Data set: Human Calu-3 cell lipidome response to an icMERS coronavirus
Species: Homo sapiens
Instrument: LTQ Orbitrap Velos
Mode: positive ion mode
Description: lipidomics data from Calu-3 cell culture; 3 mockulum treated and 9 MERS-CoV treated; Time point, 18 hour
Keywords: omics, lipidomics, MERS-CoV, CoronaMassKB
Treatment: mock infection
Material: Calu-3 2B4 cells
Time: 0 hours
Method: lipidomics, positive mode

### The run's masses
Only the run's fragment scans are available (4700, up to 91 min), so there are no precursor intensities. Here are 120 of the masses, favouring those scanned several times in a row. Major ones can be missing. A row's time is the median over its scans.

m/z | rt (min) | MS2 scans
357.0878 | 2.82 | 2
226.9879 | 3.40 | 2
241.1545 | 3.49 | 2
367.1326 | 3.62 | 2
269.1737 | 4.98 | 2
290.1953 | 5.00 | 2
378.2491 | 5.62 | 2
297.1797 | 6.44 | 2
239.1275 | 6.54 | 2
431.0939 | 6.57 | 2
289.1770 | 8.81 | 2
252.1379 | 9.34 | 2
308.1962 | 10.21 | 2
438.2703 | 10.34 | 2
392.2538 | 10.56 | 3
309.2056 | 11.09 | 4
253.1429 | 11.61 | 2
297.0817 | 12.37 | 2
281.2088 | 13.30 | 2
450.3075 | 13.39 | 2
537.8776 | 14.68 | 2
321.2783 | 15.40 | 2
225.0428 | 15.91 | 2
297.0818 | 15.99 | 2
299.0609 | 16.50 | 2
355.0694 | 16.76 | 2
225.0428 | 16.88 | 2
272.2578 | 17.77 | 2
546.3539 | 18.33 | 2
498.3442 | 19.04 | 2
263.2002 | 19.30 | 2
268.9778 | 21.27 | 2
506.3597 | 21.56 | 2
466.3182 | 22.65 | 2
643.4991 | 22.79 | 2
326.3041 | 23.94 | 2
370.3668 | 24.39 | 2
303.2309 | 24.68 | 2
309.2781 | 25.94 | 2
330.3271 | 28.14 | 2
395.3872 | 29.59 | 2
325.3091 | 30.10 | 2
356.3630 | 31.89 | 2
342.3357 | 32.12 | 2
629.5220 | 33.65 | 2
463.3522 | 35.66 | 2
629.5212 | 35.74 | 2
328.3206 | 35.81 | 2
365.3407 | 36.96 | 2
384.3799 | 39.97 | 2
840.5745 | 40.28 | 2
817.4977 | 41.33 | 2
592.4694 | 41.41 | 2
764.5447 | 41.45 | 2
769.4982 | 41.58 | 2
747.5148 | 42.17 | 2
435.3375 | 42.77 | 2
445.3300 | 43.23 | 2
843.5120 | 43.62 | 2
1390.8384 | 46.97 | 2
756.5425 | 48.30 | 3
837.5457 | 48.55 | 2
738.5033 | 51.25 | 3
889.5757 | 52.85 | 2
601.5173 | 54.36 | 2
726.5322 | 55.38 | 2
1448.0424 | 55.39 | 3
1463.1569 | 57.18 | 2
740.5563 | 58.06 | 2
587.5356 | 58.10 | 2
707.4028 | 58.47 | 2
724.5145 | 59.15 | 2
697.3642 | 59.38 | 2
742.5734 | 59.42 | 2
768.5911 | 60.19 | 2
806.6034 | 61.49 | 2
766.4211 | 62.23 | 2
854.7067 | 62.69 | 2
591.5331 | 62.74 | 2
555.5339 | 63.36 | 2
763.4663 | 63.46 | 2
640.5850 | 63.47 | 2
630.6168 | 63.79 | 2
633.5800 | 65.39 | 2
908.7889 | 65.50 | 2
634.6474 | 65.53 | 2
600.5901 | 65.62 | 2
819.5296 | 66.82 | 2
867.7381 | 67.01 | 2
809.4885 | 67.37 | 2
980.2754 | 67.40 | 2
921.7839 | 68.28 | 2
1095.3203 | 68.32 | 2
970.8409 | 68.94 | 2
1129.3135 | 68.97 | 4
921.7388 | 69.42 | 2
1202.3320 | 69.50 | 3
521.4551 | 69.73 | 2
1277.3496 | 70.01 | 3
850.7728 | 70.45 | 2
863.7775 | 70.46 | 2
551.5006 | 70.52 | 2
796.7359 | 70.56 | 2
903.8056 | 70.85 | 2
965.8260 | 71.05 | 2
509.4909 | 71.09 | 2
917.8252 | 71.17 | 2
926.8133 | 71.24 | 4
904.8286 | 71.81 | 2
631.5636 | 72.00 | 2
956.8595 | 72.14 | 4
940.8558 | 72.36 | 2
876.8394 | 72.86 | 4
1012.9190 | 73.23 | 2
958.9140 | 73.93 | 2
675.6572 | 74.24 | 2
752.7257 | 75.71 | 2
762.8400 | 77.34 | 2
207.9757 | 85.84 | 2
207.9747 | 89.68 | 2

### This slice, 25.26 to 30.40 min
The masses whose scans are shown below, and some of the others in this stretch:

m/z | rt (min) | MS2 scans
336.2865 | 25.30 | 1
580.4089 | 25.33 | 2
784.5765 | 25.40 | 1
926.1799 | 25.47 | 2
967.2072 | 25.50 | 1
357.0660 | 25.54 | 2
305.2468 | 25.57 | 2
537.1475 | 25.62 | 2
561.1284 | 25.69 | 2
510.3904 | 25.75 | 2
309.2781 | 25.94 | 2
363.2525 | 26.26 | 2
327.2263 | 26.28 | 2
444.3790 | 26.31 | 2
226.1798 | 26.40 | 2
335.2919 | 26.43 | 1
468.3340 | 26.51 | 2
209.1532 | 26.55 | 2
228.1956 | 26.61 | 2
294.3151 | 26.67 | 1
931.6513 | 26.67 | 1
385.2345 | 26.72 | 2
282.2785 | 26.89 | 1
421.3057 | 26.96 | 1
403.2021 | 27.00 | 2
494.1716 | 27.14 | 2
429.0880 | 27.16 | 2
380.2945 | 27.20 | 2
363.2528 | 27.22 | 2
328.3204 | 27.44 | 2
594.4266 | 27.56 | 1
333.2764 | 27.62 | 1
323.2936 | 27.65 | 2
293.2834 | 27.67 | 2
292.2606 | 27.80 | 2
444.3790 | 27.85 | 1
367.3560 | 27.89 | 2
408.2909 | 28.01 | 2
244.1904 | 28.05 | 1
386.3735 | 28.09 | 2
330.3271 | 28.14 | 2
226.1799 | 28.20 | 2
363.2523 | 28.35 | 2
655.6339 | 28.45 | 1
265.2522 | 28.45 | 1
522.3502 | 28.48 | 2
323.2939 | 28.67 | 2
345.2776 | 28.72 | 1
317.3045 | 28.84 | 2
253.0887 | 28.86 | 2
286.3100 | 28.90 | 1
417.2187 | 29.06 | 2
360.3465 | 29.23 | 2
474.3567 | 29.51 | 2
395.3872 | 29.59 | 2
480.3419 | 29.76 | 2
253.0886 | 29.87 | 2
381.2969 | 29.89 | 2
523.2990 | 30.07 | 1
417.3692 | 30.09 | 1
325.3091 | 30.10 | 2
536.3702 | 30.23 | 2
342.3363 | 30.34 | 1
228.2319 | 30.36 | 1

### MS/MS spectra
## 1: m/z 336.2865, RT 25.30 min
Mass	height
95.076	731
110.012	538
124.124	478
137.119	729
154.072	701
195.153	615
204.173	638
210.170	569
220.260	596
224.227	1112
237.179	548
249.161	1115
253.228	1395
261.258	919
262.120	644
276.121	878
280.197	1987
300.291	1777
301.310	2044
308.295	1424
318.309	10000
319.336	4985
Ion formula probably C19H39NNaO2+. Another ion of the same compound would help confirm this.

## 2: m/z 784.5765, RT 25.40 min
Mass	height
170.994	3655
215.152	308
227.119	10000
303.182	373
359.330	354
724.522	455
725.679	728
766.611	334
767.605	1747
Ion formula C40H82NO13+; adduct and structure open. This scan alone may not settle the call. Much of the strong signal is not assigned to this ion.

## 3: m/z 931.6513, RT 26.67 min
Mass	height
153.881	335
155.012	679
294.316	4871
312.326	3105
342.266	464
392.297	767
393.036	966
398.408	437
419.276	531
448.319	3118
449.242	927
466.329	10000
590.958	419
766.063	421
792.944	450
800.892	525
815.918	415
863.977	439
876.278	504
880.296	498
Ion formula probably C46H97N2O12P2+. (p = 0.55).
Peak formulas, by exact mass: 294.316 C20H40N+ | 312.326 C20H42NO+ | 466.329 C23H49NO6P+

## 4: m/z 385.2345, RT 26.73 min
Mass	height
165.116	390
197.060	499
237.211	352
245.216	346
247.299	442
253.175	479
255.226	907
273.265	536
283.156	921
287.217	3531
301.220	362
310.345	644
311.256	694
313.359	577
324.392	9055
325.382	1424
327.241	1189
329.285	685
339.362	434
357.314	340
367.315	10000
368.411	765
Ion formula C22H34NaO4+; adduct and structure open. This scan alone may not settle the call.

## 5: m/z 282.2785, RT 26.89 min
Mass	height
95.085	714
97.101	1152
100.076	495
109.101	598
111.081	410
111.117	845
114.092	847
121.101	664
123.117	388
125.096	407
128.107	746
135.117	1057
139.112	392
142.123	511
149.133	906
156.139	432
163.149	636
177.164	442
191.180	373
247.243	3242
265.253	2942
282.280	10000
A weak lead: FA 18:1 amide, C18H35NO, [M+H]+. (p = 0.61).
Peak formulas, by exact mass: 95.085 C7H11+ | 97.101 C7H13+ | 100.076 C5H10NO+ | 109.101 C8H13+ | 111.081 C7H11O+ | 111.117 C8H15+ | 114.092 C6H12NO+ | 121.101 C9H13+ | 123.117 C9H15+ | 125.096 C8H13O+ | 128.107 C7H14NO+ | 135.117 C10H15+ | 139.112 C9H15O+ | 142.123 C8H16NO+ | 149.133 C11H17+ | 156.139 C9H18NO+ | 247.243 C18H31+ (loss of H2O + NH3) | 265.253 C18H33O+ (loss of NH3) | 282.280 C18H36NO+ (precursor)

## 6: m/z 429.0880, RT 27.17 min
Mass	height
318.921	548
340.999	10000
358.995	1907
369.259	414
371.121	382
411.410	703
Reads as siloxane background ion. This scan alone may not settle the call. (p = 0.93)

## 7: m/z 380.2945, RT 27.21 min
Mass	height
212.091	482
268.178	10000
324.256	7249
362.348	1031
Ion formula C26H38NO+; adduct and structure open. This scan alone may not settle the call. Much of the strong signal is not assigned to this ion.

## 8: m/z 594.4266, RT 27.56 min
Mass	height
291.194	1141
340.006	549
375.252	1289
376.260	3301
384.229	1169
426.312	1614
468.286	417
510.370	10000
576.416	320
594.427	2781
Candidate ion formulas, none certain: C34H61NO5P+, score 0.52. Top candidate: [M+H]+ of C34H60NO5P. Assuming C34H61NO5P+: peaks explained: 510.370 C29H53NO4P+, 468.286 C25H43NO5P+, 426.312 C24H45NO3P+, 384.229 C20H35NO4P+, 376.260 C19H39NO4P+.

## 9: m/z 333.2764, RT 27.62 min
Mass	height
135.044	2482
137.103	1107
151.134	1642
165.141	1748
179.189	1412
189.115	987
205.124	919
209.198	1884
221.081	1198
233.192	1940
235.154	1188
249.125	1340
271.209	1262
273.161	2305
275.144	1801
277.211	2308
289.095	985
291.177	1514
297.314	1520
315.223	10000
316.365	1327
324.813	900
Ion formula probably C20H38NaO2+. Another ion of the same compound would help confirm this. Much of the strong signal is not assigned to this ion.

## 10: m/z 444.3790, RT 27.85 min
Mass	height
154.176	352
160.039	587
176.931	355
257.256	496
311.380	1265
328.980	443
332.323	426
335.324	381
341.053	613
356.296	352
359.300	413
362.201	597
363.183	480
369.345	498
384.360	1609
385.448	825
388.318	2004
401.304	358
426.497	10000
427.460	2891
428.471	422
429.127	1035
Neutral losses: C4H8 to 388.318, C2H4O2 to 384.360.

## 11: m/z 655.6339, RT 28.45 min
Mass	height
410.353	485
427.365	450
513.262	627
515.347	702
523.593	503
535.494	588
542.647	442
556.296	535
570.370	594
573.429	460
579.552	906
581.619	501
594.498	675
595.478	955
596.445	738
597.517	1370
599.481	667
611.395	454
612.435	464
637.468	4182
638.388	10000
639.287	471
Ion formula probably C40H83N2O4+. Another ion of the same compound would help confirm this. Much of the strong signal is not assigned to this ion.

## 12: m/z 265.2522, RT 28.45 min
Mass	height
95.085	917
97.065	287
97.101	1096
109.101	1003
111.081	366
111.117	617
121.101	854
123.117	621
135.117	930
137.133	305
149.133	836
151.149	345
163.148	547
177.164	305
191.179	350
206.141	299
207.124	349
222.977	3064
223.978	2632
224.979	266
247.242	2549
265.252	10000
Ion formula C18H33O+; adduct and structure open. (p = 1.00).
Peak formulas, by exact mass: 95.085 C7H11+ | 97.065 C6H9O+ | 97.101 C7H13+ | 109.101 C8H13+ | 111.081 C7H11O+ | 111.117 C8H15+ | 121.101 C9H13+ | 123.117 C9H15+ | 135.117 C10H15+ | 137.133 C10H17+ | 149.133 C11H17+ | 151.149 C11H19+ | 163.148 C12H19+ | 177.164 C13H21+ (loss of C5H12O) | 191.179 C14H23+ (loss of C4H10O) | 247.242 C18H31+ (loss of H2O) | 265.252 C18H33O+ (precursor)

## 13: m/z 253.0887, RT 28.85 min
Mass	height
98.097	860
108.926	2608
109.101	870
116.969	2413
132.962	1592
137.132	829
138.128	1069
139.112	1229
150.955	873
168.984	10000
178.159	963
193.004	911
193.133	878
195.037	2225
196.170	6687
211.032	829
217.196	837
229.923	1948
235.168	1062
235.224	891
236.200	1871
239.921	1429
Low-mass fragments fit 139.112 C9H15O+, 109.101 C8H13+.

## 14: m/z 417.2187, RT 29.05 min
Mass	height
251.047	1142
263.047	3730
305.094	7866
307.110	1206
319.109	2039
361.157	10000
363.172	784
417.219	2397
Neutral losses: C4H8 to 361.157. Candidate ion formulas, none certain: C24H34O4P+, score 0.13.

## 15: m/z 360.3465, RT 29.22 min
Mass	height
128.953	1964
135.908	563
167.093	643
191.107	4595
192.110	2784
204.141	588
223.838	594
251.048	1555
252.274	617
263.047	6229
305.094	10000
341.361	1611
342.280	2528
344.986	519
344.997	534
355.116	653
Ion formula probably C21H46NO3+. This scan alone may not settle the call.

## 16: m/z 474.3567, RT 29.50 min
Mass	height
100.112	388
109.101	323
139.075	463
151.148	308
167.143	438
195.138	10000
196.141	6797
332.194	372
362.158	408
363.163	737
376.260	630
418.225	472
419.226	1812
Ion formula C29H48NO4+; adduct and structure open. This scan alone may not settle the call. (p = 0.92).
Peak formulas, by exact mass: 139.075 C8H11O2+ | 167.143 C11H19O+ | 195.138 C12H19O2+

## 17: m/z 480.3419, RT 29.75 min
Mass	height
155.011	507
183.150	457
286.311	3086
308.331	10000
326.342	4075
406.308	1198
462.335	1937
Probably LPE O-19:1, C24H50NO6P, as [M+H]+. (p = 0.85).
Peak formulas, by exact mass: 155.011 C3H8O5P+ | 286.311 C18H40NO+ | 308.331 C21H42N+ | 326.342 C21H44NO+ | 406.308 C21H45NO4P+ (loss of C3H6O2) | 462.335 C24H49NO5P+ (loss of H2O)

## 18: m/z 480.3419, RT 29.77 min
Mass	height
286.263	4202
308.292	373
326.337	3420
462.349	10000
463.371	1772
Ion formula C24H51NO6P+; adduct and structure open. This scan alone may not settle the call. Much of the strong signal is not assigned to this ion.

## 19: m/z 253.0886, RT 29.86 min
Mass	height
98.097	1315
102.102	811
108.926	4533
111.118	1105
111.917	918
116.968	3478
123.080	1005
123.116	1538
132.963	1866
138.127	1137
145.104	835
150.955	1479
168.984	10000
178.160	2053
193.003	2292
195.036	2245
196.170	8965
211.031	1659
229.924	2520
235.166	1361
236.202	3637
Low-mass fragments fit 123.116 C9H15+, 111.118 C8H15+, 102.102 C4H12N3+.

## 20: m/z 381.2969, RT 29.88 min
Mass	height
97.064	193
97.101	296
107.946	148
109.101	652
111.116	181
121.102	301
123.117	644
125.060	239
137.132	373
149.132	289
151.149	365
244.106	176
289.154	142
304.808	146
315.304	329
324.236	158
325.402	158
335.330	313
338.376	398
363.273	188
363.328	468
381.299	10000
Low-mass fragments fit 149.132 C11H17+, 137.132 C10H17+, 125.060 C7H9O2+, 123.117 C9H15+, 121.102 C9H13+, 111.116 C8H15+, 109.101 C8H13+, 97.101 C7H13+.

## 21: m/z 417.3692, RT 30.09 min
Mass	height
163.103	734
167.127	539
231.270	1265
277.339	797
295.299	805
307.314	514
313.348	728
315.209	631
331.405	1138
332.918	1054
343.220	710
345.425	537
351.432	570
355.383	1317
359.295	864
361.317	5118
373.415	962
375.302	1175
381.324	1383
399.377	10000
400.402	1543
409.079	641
Ion formula probably C26H50NaO2+. Another ion of the same compound would help confirm this.

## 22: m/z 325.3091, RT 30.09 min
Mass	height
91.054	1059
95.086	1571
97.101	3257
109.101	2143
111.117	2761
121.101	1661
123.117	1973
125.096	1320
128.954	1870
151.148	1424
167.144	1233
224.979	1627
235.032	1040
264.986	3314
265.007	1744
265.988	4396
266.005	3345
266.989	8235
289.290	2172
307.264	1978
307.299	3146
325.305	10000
Ion C21H41O2+, likely [M+H]+ of C21H40O2; structure open.

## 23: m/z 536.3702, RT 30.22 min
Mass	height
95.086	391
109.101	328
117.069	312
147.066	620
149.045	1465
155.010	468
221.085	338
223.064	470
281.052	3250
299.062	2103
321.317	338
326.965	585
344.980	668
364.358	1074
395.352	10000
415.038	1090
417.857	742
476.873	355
Fragments are those of a lysophosphatidylethanolamine. Mass fits LPE 22:1, C27H54NO7P, as [M+H]+.
Peak formulas, by exact mass: 147.066 C6H11O4+ | 155.010 C3H8O5P+ | 364.358 C24H46NO+ | 395.352 C25H47O3+

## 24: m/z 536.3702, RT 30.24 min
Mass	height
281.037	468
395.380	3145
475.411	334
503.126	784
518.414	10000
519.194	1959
Ion formula C27H55NO7P+; adduct and structure open. This scan alone may not settle the call. Much of the strong signal is not assigned to this ion.

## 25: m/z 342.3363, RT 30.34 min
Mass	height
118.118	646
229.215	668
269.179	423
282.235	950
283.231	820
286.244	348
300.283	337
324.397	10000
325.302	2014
Ion formula probably C21H44NO2+. Much of the strong signal is not assigned to this ion.

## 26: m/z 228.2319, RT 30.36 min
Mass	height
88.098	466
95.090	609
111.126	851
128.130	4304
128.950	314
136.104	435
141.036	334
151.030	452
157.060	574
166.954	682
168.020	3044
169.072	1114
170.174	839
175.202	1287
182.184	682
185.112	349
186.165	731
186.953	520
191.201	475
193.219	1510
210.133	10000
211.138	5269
Ion formula probably C14H30NO+. This scan alone may not settle the call. Much of the strong signal is not assigned to this ion.

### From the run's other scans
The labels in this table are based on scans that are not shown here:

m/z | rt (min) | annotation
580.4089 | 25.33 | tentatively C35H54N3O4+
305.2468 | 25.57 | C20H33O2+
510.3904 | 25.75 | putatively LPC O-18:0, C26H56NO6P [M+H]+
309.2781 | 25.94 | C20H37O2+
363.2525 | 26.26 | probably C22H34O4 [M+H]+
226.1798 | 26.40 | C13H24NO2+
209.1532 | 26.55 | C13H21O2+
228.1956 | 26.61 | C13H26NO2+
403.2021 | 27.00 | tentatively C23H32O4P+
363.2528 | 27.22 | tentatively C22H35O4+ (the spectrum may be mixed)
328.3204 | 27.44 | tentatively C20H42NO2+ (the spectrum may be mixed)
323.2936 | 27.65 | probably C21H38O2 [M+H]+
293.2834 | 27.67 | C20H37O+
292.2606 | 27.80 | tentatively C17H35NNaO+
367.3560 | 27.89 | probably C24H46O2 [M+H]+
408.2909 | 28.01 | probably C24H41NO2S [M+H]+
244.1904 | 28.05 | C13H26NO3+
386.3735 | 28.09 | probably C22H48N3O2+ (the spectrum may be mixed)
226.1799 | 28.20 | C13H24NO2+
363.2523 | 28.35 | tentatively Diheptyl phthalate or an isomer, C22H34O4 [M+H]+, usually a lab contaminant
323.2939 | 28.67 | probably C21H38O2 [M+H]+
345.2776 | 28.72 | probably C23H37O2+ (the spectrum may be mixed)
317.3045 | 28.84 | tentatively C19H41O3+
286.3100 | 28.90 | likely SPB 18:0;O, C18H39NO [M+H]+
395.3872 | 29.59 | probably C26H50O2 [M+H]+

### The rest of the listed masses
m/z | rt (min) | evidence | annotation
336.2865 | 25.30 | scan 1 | tentatively C19H39NNaO2+
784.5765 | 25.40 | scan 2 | probably C40H82NO13+ (the spectrum may be mixed)
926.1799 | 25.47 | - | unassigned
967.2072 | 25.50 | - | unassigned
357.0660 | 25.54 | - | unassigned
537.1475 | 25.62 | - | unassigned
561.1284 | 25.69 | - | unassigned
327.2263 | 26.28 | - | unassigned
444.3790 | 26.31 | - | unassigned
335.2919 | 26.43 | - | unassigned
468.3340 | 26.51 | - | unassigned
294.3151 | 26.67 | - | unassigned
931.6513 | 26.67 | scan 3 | tentatively C46H97N2O12P2+
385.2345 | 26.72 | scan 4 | probably C22H34NaO4+
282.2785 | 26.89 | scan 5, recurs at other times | tentatively FA 18:1 amide, C18H35NO [M+H]+, usually a lab contaminant (perhaps background, or a peak's tail)
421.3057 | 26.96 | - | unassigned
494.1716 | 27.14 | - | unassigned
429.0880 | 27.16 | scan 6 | probably a siloxane background ion
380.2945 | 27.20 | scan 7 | probably C26H38NO+ (the spectrum may be mixed)
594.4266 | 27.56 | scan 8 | unassigned
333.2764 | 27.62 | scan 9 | tentatively C20H38NaO2+ (the spectrum may be mixed)
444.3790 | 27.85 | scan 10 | unassigned
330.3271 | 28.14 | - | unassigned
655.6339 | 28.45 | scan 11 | tentatively C40H83N2O4+ (the spectrum may be mixed)
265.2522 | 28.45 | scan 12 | C18H33O+
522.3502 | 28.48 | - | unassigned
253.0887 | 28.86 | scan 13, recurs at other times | unassigned (perhaps background, or a peak's tail)
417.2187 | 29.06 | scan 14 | unassigned
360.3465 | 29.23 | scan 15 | tentatively C21H46NO3+
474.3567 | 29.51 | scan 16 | probably C29H48NO4+
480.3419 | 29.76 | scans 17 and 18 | likely LPE O-19:1, C24H50NO6P [M+H]+
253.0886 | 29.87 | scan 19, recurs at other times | unassigned (perhaps background, or a peak's tail)
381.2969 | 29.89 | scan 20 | unassigned
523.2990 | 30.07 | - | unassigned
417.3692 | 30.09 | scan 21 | tentatively C26H50NaO2+
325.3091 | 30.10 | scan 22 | probably C21H40O2 [M+H]+
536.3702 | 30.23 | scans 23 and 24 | LPE 22:1, C27H54NO7P [M+H]+
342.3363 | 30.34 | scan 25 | tentatively C21H44NO2+ (the spectrum may be mixed)
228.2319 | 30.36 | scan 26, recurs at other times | tentatively C14H30NO+ (the spectrum may be mixed) (perhaps background, or a peak's tail)